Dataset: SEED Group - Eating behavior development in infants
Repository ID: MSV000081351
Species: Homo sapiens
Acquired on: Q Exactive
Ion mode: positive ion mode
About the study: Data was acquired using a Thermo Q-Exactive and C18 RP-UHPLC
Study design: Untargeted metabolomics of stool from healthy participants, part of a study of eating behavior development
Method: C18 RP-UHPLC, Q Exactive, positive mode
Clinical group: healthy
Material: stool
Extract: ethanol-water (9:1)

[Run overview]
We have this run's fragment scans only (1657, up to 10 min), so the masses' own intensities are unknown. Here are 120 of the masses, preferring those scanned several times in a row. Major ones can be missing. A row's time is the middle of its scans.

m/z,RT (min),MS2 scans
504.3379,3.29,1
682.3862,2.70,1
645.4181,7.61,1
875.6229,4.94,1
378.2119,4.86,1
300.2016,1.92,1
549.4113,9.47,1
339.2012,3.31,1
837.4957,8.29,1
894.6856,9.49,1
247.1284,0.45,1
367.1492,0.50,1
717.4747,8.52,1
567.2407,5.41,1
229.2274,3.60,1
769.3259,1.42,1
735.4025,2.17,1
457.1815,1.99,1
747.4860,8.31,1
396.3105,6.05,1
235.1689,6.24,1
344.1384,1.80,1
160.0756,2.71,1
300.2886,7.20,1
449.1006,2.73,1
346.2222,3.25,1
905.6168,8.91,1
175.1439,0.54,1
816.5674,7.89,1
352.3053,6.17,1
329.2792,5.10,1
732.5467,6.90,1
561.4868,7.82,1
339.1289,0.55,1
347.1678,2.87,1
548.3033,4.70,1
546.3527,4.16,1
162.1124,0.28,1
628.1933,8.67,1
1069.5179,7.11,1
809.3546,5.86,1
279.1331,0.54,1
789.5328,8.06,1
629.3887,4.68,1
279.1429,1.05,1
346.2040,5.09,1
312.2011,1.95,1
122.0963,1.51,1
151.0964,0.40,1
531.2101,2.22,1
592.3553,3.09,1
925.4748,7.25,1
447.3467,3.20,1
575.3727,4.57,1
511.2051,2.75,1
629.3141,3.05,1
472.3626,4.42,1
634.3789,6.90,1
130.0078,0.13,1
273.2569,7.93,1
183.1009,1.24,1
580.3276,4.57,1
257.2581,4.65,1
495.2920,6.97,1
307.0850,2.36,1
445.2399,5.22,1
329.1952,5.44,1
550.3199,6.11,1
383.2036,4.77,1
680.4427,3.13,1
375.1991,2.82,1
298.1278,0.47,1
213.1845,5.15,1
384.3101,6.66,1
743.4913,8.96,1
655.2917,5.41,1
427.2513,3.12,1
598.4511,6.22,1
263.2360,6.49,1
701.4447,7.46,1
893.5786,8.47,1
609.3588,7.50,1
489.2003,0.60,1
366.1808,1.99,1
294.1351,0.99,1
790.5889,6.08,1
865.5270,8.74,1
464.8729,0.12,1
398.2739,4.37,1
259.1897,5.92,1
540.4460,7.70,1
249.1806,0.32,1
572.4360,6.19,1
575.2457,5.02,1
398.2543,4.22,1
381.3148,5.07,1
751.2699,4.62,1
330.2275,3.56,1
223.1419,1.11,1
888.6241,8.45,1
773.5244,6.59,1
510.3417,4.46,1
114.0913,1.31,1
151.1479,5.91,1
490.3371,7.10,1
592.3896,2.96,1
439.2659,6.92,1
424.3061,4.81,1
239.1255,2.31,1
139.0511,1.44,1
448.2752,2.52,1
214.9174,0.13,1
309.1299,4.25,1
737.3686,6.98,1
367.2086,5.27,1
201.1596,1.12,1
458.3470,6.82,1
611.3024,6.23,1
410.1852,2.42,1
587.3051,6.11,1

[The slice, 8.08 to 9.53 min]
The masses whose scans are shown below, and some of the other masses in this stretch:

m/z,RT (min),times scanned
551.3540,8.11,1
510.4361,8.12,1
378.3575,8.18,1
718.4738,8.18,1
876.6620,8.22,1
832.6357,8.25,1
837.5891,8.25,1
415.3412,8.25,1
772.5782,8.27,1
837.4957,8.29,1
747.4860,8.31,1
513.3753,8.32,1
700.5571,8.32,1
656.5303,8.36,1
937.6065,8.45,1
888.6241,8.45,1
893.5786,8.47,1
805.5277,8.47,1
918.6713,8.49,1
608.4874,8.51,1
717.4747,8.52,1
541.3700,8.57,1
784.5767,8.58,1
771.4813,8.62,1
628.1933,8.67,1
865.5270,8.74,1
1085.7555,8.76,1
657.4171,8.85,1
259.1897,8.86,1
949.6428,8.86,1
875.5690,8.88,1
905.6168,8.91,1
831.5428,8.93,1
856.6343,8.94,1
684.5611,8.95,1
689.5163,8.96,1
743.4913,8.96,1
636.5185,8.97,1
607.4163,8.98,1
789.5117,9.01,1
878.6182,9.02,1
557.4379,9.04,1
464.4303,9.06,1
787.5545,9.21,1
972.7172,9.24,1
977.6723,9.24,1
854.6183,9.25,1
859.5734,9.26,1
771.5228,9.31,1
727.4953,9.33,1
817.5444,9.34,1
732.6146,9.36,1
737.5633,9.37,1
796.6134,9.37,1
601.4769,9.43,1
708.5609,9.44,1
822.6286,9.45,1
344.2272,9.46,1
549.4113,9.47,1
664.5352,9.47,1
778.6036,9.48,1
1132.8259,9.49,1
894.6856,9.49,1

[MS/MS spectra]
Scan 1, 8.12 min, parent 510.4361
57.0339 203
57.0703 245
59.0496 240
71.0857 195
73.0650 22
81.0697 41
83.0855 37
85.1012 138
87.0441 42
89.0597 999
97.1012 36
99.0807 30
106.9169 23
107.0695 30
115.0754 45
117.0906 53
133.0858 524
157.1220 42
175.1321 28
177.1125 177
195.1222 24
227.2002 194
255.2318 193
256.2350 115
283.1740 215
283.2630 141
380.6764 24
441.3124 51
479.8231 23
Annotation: Likely formula C27H56O7 ([M+NH4]+, ion C27H60NO7+). A better scan would help confirm this.
Peak formulas, by exact mass:
  283.1740 C12H27O7+
  255.2318 C16H31O2+
  227.2002 C14H27O2+
  157.1220 C9H17O2+
  117.0906 C6H13O2+
  115.0754 C6H11O2+
  87.0441 C4H7O2+
  85.1012 C6H13+
  81.0697 C6H9+
  71.0857 C5H11+
  59.0496 C3H7O+
  57.0703 C4H9+
  57.0339 C3H5O+
Chance of each structure for C27H56O7 [M+NH4]+:
  CCCCCCCCCCCCCCCOCCOCCOCCOCCOCCOCCO, p=0.41
  other, p=0.59

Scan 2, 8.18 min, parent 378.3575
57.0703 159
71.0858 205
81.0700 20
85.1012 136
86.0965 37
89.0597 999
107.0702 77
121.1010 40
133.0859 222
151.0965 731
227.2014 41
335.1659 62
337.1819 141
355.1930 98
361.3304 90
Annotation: [M+NH4]+ of C21H44O4; a weak lead is 2-[2-(2-pentadecoxyethoxy)ethoxy]ethanol, CCCCCCCCCCCCCCCOCCOCCOCCO or something close to it. Likely class: Organooxygen compounds.
Peak formulas, by exact mass:
  361.3304 C21H45O4+ loss of NH3
  151.0965 C6H15O4+
  121.1010 C9H13+
  107.0702 C4H11O3+
  85.1012 C6H13+
  71.0858 C5H11+
  57.0703 C4H9+

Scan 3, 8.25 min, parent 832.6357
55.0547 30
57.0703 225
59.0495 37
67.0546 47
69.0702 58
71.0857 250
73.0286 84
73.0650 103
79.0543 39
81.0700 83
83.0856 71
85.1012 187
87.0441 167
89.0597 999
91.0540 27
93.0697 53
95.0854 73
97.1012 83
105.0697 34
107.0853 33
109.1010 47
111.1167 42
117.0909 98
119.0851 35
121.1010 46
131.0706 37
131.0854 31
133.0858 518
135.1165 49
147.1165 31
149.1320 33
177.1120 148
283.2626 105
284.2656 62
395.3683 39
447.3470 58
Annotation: [M+NH4]+ of C42H86O14; a weak lead is CCCCCCCCCCCCCCCCOCCOCCOCCOCCOCCOCCOCCOCCOCCOCCOCCOCCOCCO or something close to it. Likely class: Organooxygen compounds.
Peak formulas, by exact mass:
  447.3470 C28H47O4+
  283.2626 C18H35O2+
  177.1120 C8H17O4+
  135.1165 C10H15+
  121.1010 C9H13+
  117.0909 C6H13O2+
  111.1167 C8H15+
  109.1010 C8H13+
  97.1012 C7H13+
  95.0854 C7H11+
  93.0697 C7H9+
  89.0597 C4H9O2+
  87.0441 C4H7O2+
  85.1012 C6H13+
  83.0856 C6H11+
  81.0700 C6H9+
  73.0650 C4H9O+
  73.0286 C3H5O2+
  71.0857 C5H11+
  69.0702 C5H9+
  67.0546 C5H7+
  57.0703 C4H9+

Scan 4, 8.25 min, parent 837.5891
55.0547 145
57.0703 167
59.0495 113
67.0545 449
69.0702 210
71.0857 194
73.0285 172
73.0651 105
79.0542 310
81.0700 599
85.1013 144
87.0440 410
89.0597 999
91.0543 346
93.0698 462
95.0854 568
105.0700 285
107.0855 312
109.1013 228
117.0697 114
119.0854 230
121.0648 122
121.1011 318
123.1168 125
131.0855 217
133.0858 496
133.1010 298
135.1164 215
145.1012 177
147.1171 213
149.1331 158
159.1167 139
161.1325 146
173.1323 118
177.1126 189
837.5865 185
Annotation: Comes out with scan 3, and together they fit one molecule, C42H86O14, as [M+NH4]+ there and [M+Na]+ here. So this ion is probably C42H86NaO14+.
Peak formulas, by exact mass:
  837.5865 C42H86NaO14+ precursor
  177.1126 C8H17O4+
  173.1323 C13H17+
  161.1325 C12H17+
  159.1167 C12H15+
  149.1331 C11H17+
  147.1171 C11H15+
  145.1012 C11H13+
  135.1164 C10H15+
  131.0855 C10H11+
  123.1168 C9H15+
  121.1011 C9H13+
  121.0648 C8H9O+
  119.0854 C9H11+
  117.0697 C9H9+
  109.1013 C8H13+
  107.0855 C8H11+
  105.0700 C8H9+
  95.0854 C7H11+
  93.0698 C7H9+
  91.0543 C7H7+
  89.0597 C4H9O2+
  87.0440 C4H7O2+
  85.1013 C6H13+
  81.0700 C6H9+
  79.0542 C6H7+
  73.0651 C4H9O+
  73.0285 C3H5O2+
  71.0857 C5H11+
  69.0702 C5H9+
  67.0545 C5H7+
  59.0495 C3H7O+
  57.0703 C4H9+
  55.0547 C4H7+

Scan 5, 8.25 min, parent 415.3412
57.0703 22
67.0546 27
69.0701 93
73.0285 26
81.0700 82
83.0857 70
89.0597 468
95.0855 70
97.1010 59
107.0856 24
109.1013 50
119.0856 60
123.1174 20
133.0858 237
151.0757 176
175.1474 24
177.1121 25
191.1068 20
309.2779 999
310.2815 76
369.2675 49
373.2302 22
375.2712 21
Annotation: [M+H]+ of C24H46O5; a weak lead is 2-[2-(2-hydroxyethoxy)ethoxy]ethyl (Z)-octadec-9-enoate, CCCCCCCCC=CCCCCCCCC(=O)OCCOCCOCCO or something close to it. Likely class: Fatty Acyls.
Peak formulas, by exact mass:
  309.2779 C20H37O2+ loss of C4H10O3
  151.0757 C9H11O2+
  119.0856 C9H11+
  109.1013 C8H13+
  97.1010 C7H13+
  95.0855 C7H11+
  83.0857 C6H11+
  81.0700 C6H9+
  69.0701 C5H9+

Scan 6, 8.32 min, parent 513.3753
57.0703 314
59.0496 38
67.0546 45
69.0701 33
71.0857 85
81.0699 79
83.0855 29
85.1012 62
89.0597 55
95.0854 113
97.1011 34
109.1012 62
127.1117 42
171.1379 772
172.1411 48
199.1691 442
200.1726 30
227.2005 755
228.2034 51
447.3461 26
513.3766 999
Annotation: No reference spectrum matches. Ranked ion formulas (unconfirmed): C29H53O7+, score 0.20. Small ions: 127.1117 C8H15O+, 109.1012 C8H13+, 95.0854 C7H11+, 89.0597 C4H9O2+, 85.1012 C6H13+, 81.0699 C6H9+, 71.0857 C5H11+, 67.0546 C5H7+, 57.0703 C4H9+.

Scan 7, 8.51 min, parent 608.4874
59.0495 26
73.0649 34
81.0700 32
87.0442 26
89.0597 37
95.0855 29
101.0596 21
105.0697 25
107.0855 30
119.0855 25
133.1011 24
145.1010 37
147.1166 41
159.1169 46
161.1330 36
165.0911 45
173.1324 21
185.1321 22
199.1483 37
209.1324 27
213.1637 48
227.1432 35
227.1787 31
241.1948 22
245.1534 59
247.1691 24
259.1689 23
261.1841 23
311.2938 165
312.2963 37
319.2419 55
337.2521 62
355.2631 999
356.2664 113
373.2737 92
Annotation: Ion formula probably C36H66NO6+. Much of the strong signal is not assigned to this ion.

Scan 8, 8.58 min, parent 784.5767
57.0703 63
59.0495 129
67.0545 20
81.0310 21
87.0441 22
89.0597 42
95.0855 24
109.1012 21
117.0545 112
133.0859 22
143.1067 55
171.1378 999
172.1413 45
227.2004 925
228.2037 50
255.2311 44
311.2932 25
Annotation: [M+NH4]+ of C40H78O13; probably CCCCCCCCCCCC(=O)OCCOCCOCCOCCOCCOCCOCCOCCOCCOCCOC(=O)CCCCCCC or a near isomer.
Peak formulas, by exact mass:
  255.2311 C16H31O2+
  227.2004 C14H27O2+
  171.1378 C10H19O2+
  143.1067 C8H15O2+
  117.0545 C5H9O3+
  89.0597 C4H9O2+
  59.0495 C3H7O+
  57.0703 C4H9+

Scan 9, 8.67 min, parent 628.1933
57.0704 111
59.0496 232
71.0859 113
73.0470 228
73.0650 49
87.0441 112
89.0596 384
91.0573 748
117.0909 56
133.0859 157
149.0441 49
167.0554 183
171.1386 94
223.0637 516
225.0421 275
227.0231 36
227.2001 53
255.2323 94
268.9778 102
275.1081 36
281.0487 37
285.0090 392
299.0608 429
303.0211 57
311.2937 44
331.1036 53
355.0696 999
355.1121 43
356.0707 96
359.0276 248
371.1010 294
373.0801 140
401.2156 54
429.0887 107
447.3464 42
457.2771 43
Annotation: Reads as siloxane background ion.

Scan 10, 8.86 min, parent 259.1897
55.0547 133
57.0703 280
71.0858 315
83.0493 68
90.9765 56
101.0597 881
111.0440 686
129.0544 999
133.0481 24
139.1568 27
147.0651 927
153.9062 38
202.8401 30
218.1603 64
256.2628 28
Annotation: [M+H]+ of C14H26O4; probably Mono(2-ethylhexyl) adipate, CCCCC(CC)COC(=O)CCCCC(=O)O or a near isomer. Likely class: Fatty Acyls.
Peak formulas, by exact mass:
  147.0651 C6H11O4+ loss of C8H16
  129.0544 C6H9O3+ loss of C8H18O
  111.0440 C6H7O2+
  101.0597 C5H9O2+ loss of C9H18O2
  83.0493 C5H7O+ loss of C9H20O3
  71.0858 C5H11+ loss of C9H16O4
  57.0703 C4H9+
  55.0547 C4H7+
Chance of each structure for C14H26O4 [M+H]+:
  Mono(2-ethylhexyl) adipate, CCCCC(CC)COC(=O)CCCCC(=O)O, p=0.40
  Diisobutyl adipate, CC(C)COC(=O)CCCCC(=O)OCC(C)C, p=0.04
  other, p=0.56

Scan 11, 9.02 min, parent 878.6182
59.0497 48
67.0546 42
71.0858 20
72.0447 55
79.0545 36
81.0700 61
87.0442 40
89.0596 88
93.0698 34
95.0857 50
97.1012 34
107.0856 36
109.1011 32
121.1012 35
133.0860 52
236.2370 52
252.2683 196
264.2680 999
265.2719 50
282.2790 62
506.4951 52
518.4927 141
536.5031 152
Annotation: Tentatively the lipid Hex2Cer 34:1;O3 (C46H87NO14, [M+H]+).
Peak formulas, by exact mass:
  536.5031 C34H66NO3+
  518.4927 C34H64NO2+
  506.4951 C33H64NO2+
  282.2790 C18H36NO+
  264.2680 C18H34N+
  252.2683 C17H34N+
  236.2370 C16H30N+
  95.0857 C7H11+
  89.0596 C4H9O2+
  87.0442 C4H7O2+
  81.0700 C6H9+
  72.0447 C3H6NO+
  67.0546 C5H7+
  59.0497 C3H7O+

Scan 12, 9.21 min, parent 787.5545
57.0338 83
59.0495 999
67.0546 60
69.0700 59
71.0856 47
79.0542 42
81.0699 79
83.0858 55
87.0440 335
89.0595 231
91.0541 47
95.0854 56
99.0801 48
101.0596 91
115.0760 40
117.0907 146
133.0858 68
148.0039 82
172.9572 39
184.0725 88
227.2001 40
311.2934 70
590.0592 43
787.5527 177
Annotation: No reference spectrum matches. No confident formula. Small ions: 95.0854 C7H11+, 89.0595 C4H9O2+, 87.0440 C4H7O2+, 83.0858 C6H11+, 81.0699 C6H9+, 69.0700 C5H9+, 67.0546 C5H7+, 59.0495 C3H7O+, 57.0338 C3H5O+. Often a marker: 89.0595 (polyethylene glycol unit); isomers are possible.

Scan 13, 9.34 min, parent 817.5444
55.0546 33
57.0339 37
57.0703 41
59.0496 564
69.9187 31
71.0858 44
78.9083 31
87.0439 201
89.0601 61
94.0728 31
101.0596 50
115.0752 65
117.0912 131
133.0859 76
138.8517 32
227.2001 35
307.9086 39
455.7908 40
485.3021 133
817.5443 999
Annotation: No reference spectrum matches. No confident formula. Small ions: 117.0912 C6H13O2+, 89.0601 C4H9O2+, 87.0439 C4H7O2+, 71.0858 C5H11+, 59.0496 C3H7O+, 57.0703 C4H9+, 57.0339 C3H5O+, 55.0546 C4H7+.

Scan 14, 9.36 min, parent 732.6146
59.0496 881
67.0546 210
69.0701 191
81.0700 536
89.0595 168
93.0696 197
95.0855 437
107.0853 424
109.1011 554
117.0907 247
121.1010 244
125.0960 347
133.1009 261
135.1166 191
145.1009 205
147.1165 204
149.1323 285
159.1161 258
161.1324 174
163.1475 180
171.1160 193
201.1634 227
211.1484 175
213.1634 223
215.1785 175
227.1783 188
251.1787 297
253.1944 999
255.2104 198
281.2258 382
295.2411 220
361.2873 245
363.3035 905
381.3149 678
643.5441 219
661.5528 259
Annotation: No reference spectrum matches. No confident formula. Small ions: 171.1160 C13H15+, 163.1475 C12H19+, 161.1324 C12H17+, 159.1161 C12H15+, 149.1323 C11H17+, 147.1165 C11H15+, 145.1009 C11H13+, 135.1166 C10H15+, 125.0960 C8H13O+, 121.1010 C9H13+, 109.1011 C8H13+, 107.0853 C8H11+, 95.0855 C7H11+, 93.0696 C7H9+, 89.0595 C4H9O2+, 81.0700 C6H9+, 69.0701 C5H9+, 67.0546 C5H7+, 59.0496 C3H7O+. Often a marker: 89.0595 (polyethylene glycol unit); isomers are possible.

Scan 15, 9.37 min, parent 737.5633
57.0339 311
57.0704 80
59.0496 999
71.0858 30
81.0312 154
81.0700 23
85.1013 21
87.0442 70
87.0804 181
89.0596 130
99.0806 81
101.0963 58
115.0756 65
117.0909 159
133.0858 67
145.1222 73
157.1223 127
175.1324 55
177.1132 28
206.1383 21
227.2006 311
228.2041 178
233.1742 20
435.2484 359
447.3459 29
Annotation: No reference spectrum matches. No confident formula. Small ions: 157.1223 C9H17O2+, 145.1222 C8H17O2+, 115.0756 C6H11O2+, 101.0963 C6H13O+, 99.0806 C6H11O+, 89.0596 C4H9O2+, 87.0804 C5H11O+, 87.0442 C4H7O2+, 59.0496 C3H7O+, 57.0704 C4H9+, 57.0339 C3H5O+.

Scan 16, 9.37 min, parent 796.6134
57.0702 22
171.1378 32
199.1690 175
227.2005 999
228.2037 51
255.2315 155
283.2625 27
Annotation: [M+NH4]+ of C42H82O12; a weak lead is CCCCCCCCCCCC(=O)OCCOCCOCCOCCOCCOCCOCCOCCOCCOC(=O)CCCCCCCCCCC or something close to it.
Peak formulas, by exact mass:
  255.2315 C16H31O2+
  227.2005 C14H27O2+
  199.1690 C12H23O2+

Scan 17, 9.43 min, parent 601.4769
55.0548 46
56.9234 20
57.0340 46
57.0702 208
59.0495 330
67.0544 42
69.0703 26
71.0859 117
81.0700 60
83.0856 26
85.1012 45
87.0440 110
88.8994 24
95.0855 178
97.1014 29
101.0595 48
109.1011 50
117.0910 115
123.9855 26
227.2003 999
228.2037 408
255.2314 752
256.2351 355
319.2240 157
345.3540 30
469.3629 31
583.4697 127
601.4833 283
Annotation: Ion formula probably C36H66NaO5+. A better scan would help confirm this.
Peak formulas, by exact mass:
  601.4833 C36H66NaO5+ precursor
  583.4697 C36H64NaO4+ loss of H2O
  319.2240 C18H32NaO3+
  255.2314 C16H31O2+
  227.2003 C14H27O2+
  117.0910 C6H13O2+
  109.1011 C8H13+
  101.0595 C5H9O2+
  95.0855 C7H11+
  87.0440 C4H7O2+
  85.1012 C6H13+
  81.0700 C6H9+
  71.0859 C5H11+
  67.0544 C5H7+
  59.0495 C3H7O+
  57.0702 C4H9+
  57.0340 C3H5O+
  55.0548 C4H7+

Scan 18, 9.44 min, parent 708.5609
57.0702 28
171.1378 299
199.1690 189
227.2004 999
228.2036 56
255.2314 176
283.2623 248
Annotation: Likely formula C38H74O10 ([M+NH4]+, ion C38H78NO10+).
Peak formulas, by exact mass:
  283.2623 C18H35O2+
  255.2314 C16H31O2+
  227.2004 C14H27O2+
  199.1690 C12H23O2+
  171.1378 C10H19O2+

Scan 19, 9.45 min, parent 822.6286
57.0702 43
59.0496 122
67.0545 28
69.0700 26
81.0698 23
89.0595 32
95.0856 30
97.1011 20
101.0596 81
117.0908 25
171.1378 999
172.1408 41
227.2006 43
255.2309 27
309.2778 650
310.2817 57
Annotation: Ion formula probably C44H88NO12+.
Peak formulas, by exact mass:
  309.2778 C20H37O2+
  227.2006 C14H27O2+
  171.1378 C10H19O2+
  101.0596 C5H9O2+
  59.0496 C3H7O+
  57.0702 C4H9+

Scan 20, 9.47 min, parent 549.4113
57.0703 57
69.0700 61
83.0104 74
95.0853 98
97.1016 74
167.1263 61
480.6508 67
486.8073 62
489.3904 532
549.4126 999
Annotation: Ion formula probably C31H58NaO6+.
Peak formulas, by exact mass:
  549.4126 C31H58NaO6+ precursor
  489.3904 C29H54NaO4+ loss of C2H4O2
  97.1016 C7H13+
  95.0853 C7H11+
  83.0104 C2H4NaO2+
  69.0700 C5H9+
  57.0703 C4H9+
Chance of each structure for C31H58O6 [M+Na]+:
  4,7-di(octanoyloxy)heptyl octanoate, CCCCCCCC(=O)OCCCC(CCCOC(=O)CCCCCCC)OC(=O)CCCCCCC, p=0.17
  other, p=0.83

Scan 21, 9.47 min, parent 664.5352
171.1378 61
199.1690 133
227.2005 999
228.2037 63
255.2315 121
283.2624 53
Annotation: [M+NH4]+ of C36H70O9; a weak lead is CCCCCCCCCCCCCCCC(=O)OCCOCCOCCOCCOCCOCCOC(=O)CCCCCCC or something close to it.
Peak formulas, by exact mass:
  283.2624 C18H35O2+
  255.2315 C16H31O2+
  227.2005 C14H27O2+
  199.1690 C12H23O2+
  171.1378 C10H19O2+
Chance of each structure for C36H70O9 [M+NH4]+:
  CCCCCCCCCCCCCCCC(=O)OCCOCCOCCOCCOCCOCCOC(=O)CCCCCCC, p=0.29
  CCCCCCCCCCCC(=O)OCCOCCOCCOCCOCCOCCOC(=O)CCCCCCCCCCC, p=0.28
  CCCCCCCCCCCCCC(=O)OCCOCCOCCOCCOCCOCCOC(=O)CCCCCCCCC (in silico), p=0.04
  other, p=0.39

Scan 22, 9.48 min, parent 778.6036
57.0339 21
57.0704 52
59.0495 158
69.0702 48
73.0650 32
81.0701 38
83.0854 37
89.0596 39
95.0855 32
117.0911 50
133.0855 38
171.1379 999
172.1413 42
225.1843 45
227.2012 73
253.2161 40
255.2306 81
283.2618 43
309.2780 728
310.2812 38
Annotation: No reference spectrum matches. No confident formula. Small ions: 59.0495 C3H7O+, 57.0704 C4H9+.

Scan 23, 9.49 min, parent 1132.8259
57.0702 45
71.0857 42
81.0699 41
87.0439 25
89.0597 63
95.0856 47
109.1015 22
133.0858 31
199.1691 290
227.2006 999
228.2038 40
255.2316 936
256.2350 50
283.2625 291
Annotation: Ion formula probably C58H118NO19+.
Peak formulas, by exact mass:
  283.2625 C18H35O2+
  255.2316 C16H31O2+
  227.2006 C14H27O2+
  199.1691 C12H23O2+
  95.0856 C7H11+
  89.0597 C4H9O2+
  81.0699 C6H9+
  71.0857 C5H11+
  57.0702 C4H9+
Chance of each structure for C58H114O19 [M+NH4]+:
  CCCCCCCCCCCCCC(=O)OCCOCCOCCOCCOCCOCCOCCOCCOCCOCCOCCOCCOCCOCCOCCOCCOC(=O)CCCCCCCCCCC (in silico), p=0.16
  other, p=0.84

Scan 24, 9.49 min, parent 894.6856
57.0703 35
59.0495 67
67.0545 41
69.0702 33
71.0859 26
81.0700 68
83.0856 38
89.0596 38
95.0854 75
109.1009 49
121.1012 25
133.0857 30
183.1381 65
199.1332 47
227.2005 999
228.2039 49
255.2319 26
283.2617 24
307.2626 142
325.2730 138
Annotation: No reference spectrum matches. No confident formula. Small ions: 95.0854 C7H11+, 81.0700 C6H9+, 59.0495 C3H7O+.

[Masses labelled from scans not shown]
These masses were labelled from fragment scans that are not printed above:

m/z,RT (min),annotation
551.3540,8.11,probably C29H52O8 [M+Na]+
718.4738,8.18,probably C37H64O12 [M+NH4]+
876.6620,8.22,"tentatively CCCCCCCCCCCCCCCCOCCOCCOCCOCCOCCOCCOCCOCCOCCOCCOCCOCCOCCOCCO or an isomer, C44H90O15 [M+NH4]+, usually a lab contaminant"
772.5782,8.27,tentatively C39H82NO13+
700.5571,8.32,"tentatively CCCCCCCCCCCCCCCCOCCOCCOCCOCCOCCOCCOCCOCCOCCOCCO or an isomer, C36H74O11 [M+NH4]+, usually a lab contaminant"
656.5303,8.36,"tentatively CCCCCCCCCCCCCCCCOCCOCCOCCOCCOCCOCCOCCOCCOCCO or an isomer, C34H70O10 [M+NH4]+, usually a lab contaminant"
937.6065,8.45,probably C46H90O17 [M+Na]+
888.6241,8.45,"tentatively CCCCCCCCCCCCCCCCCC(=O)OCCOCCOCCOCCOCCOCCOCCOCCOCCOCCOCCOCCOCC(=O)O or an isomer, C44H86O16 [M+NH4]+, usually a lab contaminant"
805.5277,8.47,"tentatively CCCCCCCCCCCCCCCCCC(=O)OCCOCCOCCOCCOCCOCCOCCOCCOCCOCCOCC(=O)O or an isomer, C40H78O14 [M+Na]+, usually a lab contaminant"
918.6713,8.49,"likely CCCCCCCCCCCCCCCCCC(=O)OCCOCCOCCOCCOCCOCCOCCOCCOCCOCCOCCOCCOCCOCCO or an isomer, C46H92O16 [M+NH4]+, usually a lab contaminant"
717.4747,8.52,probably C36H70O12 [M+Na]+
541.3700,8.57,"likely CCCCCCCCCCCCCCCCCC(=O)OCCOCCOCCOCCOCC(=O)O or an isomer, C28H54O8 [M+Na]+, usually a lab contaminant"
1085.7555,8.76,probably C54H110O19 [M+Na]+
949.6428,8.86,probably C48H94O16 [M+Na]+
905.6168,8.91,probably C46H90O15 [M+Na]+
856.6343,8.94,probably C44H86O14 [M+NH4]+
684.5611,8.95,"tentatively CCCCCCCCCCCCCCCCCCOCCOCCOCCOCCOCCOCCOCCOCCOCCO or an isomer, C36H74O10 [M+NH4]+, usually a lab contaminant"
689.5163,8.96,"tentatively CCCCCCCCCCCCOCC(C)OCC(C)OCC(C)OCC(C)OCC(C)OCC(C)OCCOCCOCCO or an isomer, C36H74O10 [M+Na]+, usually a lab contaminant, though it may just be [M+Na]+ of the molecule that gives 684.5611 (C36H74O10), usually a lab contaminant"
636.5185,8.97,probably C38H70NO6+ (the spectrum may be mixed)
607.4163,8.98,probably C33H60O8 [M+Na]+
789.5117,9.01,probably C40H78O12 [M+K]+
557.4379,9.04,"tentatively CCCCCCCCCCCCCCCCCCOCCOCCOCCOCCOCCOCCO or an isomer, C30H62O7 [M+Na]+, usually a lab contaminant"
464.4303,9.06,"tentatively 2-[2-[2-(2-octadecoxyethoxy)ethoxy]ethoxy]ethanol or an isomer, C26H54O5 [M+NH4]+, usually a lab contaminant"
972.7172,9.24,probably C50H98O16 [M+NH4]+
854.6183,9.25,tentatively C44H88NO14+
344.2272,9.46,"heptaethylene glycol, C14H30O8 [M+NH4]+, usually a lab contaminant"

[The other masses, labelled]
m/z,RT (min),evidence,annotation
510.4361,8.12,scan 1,probably C27H56O7 [M+NH4]+
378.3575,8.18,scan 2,"tentatively 2-[2-(2-pentadecoxyethoxy)ethoxy]ethanol or an isomer, C21H44O4 [M+NH4]+, usually a lab contaminant"
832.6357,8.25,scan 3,"tentatively CCCCCCCCCCCCCCCCOCCOCCOCCOCCOCCOCCOCCOCCOCCOCCOCCOCCOCCO or an isomer, C42H86O14 [M+NH4]+, usually a lab contaminant"
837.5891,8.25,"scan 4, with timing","probably [M+Na]+ of the molecule that gives 832.6357 (C42H86O14), usually a lab contaminant"
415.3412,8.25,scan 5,"tentatively 2-[2-(2-hydroxyethoxy)ethoxy]ethyl (Z)-octadec-9-enoate or an isomer, C24H46O5 [M+H]+, usually a lab contaminant"
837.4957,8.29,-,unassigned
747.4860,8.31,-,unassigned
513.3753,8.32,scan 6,unassigned
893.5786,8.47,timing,"probably [M+Na]+ of the molecule that gives 888.6241 (C44H86O16), usually a lab contaminant"
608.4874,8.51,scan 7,tentatively C36H66NO6+ (the spectrum may be mixed)
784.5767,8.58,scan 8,"likely CCCCCCCCCCCC(=O)OCCOCCOCCOCCOCCOCCOCCOCCOCCOCCOC(=O)CCCCCCC or an isomer, C40H78O13 [M+NH4]+, usually a lab contaminant"
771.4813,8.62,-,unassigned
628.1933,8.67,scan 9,probably a siloxane background ion
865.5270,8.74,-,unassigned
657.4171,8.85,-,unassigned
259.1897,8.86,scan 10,"likely Mono(2-ethylhexyl) adipate or an isomer, C14H26O4 [M+H]+, usually a lab contaminant"
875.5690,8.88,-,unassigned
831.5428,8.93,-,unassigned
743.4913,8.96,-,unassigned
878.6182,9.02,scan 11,"tentatively Hex2Cer 34:1;O3, C46H87NO14 [M+H]+"
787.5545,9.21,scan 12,unassigned
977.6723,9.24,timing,probably [M+Na]+ of the molecule that gives 972.7172 (C50H98O16)
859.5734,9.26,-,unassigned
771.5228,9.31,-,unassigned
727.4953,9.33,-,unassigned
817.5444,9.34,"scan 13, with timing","probably [M+K]+ of the molecule that gives 796.6134 (C42H82O12), usually a lab contaminant"
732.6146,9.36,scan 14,unassigned
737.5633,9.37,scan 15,unassigned
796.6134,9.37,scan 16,"tentatively CCCCCCCCCCCC(=O)OCCOCCOCCOCCOCCOCCOCCOCCOCCOC(=O)CCCCCCCCCCC or an isomer, C42H82O12 [M+NH4]+, usually a lab contaminant"
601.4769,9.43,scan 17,tentatively C36H66NaO5+
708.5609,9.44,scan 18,probably C38H74O10 [M+NH4]+
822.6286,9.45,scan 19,tentatively C44H88NO12+
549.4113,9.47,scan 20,tentatively C31H58NaO6+
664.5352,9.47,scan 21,"tentatively CCCCCCCCCCCCCCCC(=O)OCCOCCOCCOCCOCCOCCOC(=O)CCCCCCC or an isomer, C36H70O9 [M+NH4]+, usually a lab contaminant"
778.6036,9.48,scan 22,unassigned
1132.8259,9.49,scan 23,tentatively C58H118NO19+
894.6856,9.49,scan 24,unassigned

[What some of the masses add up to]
- At 8.25 min, 2 masses probably come from one molecule, tentatively CCCCCCCCCCCCCCCCOCCOCCOCCOCCOCCOCCOCCOCCOCCOCCOCCOCCOCCO or an isomer (C42H86O14), usually a lab contaminant: 832.6357 [M+NH4]+ and 837.5891 [M+Na]+.
- At 8.45 min, 2 masses probably come from one molecule, tentatively CCCCCCCCCCCCCCCCCC(=O)OCCOCCOCCOCCOCCOCCOCCOCCOCCOCCOCCOCCOCC(=O)O or an isomer (C44H86O16), usually a lab contaminant: 888.6241 [M+NH4]+ and 893.5786 [M+Na]+.
- At 9.24 min, 2 masses probably come from one molecule, C50H98O16: 972.7172 [M+NH4]+ and 977.6723 [M+Na]+.
- At 9.37 min, 2 masses probably come from one molecule, tentatively CCCCCCCCCCCC(=O)OCCOCCOCCOCCOCCOCCOCCOCCOCCOC(=O)CCCCCCCCCCC or an isomer (C42H82O12), usually a lab contaminant: 796.6134 [M+NH4]+ and 817.5444 [M+K]+.